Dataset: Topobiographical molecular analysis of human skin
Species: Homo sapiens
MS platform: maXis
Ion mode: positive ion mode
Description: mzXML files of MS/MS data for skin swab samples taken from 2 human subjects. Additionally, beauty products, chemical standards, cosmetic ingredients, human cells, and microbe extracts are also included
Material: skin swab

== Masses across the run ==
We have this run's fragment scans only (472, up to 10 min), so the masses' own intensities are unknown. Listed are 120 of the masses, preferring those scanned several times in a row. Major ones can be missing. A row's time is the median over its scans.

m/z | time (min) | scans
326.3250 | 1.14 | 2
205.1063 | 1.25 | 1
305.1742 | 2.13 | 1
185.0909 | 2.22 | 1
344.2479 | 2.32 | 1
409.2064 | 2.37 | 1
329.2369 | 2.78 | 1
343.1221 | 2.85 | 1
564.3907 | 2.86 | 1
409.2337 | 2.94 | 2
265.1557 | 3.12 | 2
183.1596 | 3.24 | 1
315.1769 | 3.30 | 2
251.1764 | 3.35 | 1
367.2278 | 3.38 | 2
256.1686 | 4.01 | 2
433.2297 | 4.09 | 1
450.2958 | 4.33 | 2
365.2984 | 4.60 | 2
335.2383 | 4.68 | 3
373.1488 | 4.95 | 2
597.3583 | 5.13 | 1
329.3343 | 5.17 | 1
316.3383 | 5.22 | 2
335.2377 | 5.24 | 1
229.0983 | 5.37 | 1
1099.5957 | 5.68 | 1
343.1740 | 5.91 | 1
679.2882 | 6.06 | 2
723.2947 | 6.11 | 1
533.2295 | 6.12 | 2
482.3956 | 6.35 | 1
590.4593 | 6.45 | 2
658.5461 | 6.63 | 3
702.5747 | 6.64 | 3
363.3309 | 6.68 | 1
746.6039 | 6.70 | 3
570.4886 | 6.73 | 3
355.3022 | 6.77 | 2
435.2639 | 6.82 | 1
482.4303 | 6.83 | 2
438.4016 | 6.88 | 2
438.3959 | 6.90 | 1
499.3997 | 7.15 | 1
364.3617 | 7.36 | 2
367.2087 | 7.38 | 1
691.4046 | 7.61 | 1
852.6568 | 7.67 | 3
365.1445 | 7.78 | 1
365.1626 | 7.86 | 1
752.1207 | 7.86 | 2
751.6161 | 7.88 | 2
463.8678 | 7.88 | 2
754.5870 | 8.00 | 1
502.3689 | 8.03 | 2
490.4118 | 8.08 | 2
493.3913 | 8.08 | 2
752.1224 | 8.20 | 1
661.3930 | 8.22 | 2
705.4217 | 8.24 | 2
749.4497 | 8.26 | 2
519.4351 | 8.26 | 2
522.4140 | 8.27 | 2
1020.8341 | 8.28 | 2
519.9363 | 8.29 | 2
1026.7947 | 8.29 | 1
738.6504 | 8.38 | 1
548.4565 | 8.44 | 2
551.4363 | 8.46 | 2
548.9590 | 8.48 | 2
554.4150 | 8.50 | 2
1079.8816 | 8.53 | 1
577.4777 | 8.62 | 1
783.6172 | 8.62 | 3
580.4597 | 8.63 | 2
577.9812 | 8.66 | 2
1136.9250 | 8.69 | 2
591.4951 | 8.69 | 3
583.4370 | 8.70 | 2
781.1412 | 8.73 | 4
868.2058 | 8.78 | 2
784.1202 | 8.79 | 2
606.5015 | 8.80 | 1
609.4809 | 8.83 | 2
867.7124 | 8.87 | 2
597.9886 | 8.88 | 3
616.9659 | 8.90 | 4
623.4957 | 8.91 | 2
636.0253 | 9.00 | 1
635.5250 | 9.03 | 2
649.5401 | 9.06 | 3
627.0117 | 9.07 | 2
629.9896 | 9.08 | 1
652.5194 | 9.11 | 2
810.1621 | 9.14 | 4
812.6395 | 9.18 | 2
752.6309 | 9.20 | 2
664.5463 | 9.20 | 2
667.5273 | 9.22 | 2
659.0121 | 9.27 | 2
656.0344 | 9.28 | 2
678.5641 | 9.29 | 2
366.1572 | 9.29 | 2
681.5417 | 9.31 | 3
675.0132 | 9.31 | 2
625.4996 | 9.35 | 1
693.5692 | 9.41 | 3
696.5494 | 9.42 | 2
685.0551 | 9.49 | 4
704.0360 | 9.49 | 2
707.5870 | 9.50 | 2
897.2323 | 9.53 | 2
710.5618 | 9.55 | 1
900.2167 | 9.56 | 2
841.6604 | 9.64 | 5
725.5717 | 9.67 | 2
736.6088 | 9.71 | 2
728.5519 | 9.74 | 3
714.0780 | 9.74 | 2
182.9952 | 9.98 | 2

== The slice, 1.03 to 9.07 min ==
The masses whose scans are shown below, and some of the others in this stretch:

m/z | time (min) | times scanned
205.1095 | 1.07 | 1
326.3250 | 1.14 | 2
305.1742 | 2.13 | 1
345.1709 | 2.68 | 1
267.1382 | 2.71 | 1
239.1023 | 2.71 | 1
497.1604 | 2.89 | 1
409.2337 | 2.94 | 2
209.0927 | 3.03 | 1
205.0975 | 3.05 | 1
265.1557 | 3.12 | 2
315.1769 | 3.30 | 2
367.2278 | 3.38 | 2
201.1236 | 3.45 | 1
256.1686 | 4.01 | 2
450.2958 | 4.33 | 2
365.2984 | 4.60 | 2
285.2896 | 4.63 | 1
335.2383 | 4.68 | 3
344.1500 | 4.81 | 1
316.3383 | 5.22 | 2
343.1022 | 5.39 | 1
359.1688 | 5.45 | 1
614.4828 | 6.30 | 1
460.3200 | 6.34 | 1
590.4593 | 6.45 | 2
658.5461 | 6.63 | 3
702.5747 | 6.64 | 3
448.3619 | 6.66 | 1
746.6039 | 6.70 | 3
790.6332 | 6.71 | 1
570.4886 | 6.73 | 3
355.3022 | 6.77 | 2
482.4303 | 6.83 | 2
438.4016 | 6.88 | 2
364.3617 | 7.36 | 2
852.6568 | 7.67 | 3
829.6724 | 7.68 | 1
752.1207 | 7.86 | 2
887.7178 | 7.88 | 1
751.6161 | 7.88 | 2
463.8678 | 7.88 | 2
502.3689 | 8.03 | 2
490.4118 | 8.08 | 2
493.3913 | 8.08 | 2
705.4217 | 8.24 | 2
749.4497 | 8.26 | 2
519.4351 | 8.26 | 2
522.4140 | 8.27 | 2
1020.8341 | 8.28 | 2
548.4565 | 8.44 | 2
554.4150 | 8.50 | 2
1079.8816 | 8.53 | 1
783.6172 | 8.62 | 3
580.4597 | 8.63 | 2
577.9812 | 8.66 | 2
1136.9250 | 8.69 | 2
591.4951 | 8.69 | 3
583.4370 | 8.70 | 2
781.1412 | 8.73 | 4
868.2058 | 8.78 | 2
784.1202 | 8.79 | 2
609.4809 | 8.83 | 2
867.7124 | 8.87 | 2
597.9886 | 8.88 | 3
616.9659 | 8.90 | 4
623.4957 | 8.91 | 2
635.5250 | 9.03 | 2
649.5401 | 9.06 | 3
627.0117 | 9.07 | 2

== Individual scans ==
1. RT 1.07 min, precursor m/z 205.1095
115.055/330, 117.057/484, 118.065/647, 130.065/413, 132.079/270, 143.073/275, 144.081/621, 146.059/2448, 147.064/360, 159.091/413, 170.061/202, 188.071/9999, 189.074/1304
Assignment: Reads as calcium adduct ion (CaC6H19N3O2+). A better scan would help confirm this.

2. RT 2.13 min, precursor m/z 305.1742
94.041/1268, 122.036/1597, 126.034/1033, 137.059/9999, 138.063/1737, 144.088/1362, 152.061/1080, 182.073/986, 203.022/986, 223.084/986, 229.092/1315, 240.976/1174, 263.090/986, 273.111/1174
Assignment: Ion formula probably C18H25O4+. A better scan would help confirm this.
Peak assignments: 137.059 C8H9O2+ loss of C10H16O2

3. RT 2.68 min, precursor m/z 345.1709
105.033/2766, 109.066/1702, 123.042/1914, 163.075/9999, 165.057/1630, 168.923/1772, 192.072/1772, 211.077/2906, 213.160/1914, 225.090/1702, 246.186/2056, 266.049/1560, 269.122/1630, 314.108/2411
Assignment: Ion formula probably C20H25O5+.

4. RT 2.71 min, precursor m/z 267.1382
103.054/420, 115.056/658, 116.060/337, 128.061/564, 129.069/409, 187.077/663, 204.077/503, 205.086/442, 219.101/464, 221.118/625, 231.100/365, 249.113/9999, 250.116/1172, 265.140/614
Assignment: Reads as metal adduct ion.

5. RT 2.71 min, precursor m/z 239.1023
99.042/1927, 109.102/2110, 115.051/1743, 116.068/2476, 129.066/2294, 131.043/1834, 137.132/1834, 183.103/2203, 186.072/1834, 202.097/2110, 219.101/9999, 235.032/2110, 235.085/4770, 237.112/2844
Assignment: Ion formula probably C11H15N2O4+. A better scan would help confirm this.

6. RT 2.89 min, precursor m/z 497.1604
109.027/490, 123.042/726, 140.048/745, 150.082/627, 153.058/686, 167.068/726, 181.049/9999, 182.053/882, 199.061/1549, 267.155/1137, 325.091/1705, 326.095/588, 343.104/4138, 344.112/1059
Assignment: Ion C23H29O12+, likely [M+H]+ of C23H28O12; structure open. A better scan would help confirm this.
Peak assignments: 109.027 C6H5O2+; 123.042 C7H7O2+; 167.068 C9H11O3+; 181.049 C9H9O4+; 199.061 C9H11O5+; 267.155 C15H23O4+; 325.091 C15H17O8+ loss of C8H12O4; 343.104 C15H19O9+ loss of C8H10O3

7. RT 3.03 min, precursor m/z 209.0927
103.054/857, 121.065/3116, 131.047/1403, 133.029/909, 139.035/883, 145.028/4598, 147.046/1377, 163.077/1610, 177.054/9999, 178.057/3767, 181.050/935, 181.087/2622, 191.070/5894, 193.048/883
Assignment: Ion formula probably C10H13N2O3+. A better scan would help confirm this.

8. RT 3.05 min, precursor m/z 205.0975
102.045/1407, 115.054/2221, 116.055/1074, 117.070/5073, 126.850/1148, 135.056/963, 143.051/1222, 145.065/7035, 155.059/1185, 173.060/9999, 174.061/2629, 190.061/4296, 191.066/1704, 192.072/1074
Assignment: Ion C11H13N2O2+, likely [M+H]+ of C11H12N2O2; structure open.

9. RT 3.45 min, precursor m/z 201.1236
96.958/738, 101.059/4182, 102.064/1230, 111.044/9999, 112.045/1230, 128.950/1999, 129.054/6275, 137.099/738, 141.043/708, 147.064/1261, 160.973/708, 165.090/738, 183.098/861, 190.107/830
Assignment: Ion formula probably C9H17N2O3+.
Peak assignments: 101.059 C5H9O2+ loss of C4H8N2O; 111.044 C6H7O2+ loss of C3H10N2O; 129.054 C6H9O3+ loss of C3H8N2

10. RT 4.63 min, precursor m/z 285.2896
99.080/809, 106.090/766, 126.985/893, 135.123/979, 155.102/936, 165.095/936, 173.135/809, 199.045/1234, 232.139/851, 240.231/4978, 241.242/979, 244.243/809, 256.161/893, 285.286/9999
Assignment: Ion formula probably C17H37N2O+. A better scan would help confirm this.

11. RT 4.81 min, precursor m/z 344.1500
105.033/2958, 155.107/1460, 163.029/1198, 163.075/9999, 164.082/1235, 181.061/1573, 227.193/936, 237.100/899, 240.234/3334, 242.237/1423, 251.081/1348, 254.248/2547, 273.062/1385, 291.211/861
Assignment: Ion formula probably C19H22NO5+.
Peak assignments: 105.033 C7H5O+; 155.107 C9H15O2+ loss of C10H7NO3; 163.075 C10H11O2+ loss of C9H11NO3

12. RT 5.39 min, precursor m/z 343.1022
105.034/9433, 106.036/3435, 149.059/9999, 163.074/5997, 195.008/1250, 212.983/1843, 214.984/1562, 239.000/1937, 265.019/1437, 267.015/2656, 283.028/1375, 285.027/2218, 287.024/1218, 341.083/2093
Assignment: Reads as calcium adduct ion (CaC18H23O2S+).

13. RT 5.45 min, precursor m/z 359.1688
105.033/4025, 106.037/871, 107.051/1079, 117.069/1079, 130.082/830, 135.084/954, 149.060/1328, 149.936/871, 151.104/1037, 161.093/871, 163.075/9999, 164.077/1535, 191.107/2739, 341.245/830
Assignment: Ion formula probably C17H27O8+. This ion alone may not settle the call.
Peak assignments: 105.033 C7H5O+; 117.069 C9H9+; 149.060 C9H9O2+; 163.075 C10H11O2+ loss of C7H16O6; 191.107 C12H15O2+ loss of C5H12O6

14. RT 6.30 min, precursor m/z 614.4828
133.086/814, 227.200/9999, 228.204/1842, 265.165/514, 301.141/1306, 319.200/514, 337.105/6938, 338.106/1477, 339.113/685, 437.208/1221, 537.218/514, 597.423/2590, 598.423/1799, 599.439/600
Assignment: Ion formula probably C31H68NO10+.

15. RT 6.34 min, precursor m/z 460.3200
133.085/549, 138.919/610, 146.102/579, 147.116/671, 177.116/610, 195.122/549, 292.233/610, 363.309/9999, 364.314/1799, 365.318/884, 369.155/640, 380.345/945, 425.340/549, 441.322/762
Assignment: Ion formula probably C22H47NNaO7+. This ion alone may not settle the call.
Peak assignments: 133.085 C6H13O3+; 147.116 C11H15+; 195.122 C8H19O5+; 363.309 C20H43O5+ loss of C2H4NNaO2

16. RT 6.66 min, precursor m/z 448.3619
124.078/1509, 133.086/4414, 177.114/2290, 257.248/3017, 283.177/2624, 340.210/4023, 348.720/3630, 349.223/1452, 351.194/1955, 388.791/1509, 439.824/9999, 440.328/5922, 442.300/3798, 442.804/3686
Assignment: Ion formula probably C24H50NO6+. This ion alone may not settle the call. Much of the strong signal is not assigned to this ion.

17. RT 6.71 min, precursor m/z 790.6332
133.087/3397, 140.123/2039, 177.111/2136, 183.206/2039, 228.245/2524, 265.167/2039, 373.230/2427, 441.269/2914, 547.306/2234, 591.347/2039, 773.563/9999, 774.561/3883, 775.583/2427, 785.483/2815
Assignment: Ion formula probably C44H89NO8P+.

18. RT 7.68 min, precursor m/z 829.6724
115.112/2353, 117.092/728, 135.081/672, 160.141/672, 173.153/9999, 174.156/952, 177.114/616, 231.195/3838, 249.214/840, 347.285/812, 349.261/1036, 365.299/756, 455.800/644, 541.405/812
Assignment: Ion formula probably C55H89O5+.
Peak assignments: 115.112 C7H15O+; 117.092 C6H13O2+; 135.081 C9H11O+; 173.153 C10H21O2+; 231.195 C13H27O3+; 365.299 C23H41O3+; 541.405 C38H53O2+

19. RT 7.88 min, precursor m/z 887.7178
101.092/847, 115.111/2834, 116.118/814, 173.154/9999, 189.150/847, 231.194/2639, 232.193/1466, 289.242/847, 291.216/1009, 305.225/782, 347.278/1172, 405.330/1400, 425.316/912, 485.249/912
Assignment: Ion formula probably C58H95O6+. This ion alone may not settle the call.
Peak assignments: 115.111 C7H15O+; 173.154 C10H21O2+; 231.194 C13H27O3+; 291.216 C15H31O5+; 305.225 C23H29+; 347.278 C19H39O5+; 405.330 C26H45O3+; 425.316 C32H41+

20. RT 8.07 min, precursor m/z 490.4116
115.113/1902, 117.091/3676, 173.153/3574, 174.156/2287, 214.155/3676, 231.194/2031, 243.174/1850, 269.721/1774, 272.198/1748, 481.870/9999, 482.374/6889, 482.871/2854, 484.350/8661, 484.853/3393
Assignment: Ion formula probably C27H56NO6+. A better scan would help confirm this. Much of the strong signal is not assigned to this ion.

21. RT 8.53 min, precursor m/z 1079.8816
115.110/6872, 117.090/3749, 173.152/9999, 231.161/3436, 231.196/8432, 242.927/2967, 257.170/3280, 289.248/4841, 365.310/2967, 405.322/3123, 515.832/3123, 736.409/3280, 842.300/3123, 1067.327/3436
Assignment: Ion formula probably C71H116NO6+. What was isolated is the M+1 isotope of that ion.

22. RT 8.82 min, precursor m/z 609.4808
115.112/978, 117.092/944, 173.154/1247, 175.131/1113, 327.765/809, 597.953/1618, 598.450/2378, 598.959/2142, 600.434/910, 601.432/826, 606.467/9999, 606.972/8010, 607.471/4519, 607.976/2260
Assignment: Ion formula probably C35H65N2O6+. This ion alone may not settle the call.

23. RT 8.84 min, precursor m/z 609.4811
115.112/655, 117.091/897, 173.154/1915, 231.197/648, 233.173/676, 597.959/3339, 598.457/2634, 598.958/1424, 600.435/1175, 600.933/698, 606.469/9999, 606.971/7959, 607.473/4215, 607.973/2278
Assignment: Ion formula probably C35H65N2O6+. This ion alone may not settle the call.

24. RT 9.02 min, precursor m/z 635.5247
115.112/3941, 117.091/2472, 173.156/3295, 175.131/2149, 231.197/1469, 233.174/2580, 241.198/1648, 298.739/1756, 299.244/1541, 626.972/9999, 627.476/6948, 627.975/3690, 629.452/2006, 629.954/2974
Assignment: Ion formula probably C39H71O6+. A better scan would help confirm this.

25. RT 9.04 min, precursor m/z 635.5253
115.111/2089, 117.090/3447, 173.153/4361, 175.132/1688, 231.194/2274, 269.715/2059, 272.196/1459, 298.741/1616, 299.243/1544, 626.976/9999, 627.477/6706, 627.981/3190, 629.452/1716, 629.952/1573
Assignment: Ion formula probably C39H71O6+. A better scan would help confirm this.

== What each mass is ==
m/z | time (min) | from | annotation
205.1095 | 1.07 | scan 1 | probably a calcium adduct ion
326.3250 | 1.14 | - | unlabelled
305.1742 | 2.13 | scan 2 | tentatively C18H25O4+
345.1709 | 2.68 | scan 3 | tentatively C20H25O5+
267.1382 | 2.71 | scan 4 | probably a metal adduct ion
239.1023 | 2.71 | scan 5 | tentatively C11H15N2O4+
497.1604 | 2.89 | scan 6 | probably C23H28O12 [M+H]+
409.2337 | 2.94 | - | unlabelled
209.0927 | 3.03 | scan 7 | tentatively C10H13N2O3+
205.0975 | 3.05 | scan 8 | probably C11H12N2O2 [M+H]+
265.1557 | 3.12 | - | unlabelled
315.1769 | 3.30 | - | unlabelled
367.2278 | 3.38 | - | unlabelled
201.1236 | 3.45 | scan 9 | tentatively C9H17N2O3+
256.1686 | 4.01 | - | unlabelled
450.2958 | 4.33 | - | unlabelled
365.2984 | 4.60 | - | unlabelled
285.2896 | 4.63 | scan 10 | tentatively C17H37N2O+
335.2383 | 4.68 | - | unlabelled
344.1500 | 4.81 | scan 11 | tentatively C19H22NO5+
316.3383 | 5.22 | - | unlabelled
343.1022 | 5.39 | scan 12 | probably a calcium adduct ion
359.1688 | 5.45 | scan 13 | tentatively C17H27O8+
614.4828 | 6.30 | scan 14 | tentatively C31H68NO10+
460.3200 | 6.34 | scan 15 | tentatively C22H47NNaO7+
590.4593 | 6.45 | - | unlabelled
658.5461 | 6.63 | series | probably a PEG-type polymer or detergent, in a series with steps of C2H4O
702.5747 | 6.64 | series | probably a PEG-type polymer or detergent, in a series with steps of C2H4O
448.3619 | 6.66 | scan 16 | tentatively C24H50NO6+ (the spectrum may be mixed)
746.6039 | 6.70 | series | probably a PEG-type polymer or detergent, in a series with steps of C2H4O
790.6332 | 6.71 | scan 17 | tentatively C44H89NO8P+, in a PEG-type series, so probably a contaminant
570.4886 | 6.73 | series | probably a PEG-type polymer or detergent, in a series with steps of C2H4O
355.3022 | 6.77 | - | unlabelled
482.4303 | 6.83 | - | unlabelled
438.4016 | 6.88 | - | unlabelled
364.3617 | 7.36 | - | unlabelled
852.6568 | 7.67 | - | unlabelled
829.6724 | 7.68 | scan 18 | tentatively C55H89O5+
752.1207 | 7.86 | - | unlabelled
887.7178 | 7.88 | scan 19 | tentatively C58H95O6+
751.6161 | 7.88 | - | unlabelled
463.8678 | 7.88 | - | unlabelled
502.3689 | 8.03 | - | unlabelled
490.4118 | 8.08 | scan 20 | tentatively C27H56NO6+ (the spectrum may be mixed)
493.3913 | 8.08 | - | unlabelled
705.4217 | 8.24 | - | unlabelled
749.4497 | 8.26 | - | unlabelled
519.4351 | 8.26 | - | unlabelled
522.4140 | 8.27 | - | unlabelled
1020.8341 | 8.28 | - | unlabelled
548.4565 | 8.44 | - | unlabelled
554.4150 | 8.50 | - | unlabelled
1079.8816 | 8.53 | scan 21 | perhaps an isotope peak of C71H116NO6+
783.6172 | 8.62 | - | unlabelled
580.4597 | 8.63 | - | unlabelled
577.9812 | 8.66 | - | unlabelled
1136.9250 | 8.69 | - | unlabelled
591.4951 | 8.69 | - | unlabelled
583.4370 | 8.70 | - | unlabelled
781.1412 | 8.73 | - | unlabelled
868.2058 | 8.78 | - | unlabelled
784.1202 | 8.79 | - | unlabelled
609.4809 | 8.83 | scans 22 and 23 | tentatively C35H65N2O6+
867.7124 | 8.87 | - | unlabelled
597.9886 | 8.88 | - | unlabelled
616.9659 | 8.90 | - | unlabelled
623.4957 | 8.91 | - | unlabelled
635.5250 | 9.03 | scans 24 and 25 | tentatively C39H71O6+
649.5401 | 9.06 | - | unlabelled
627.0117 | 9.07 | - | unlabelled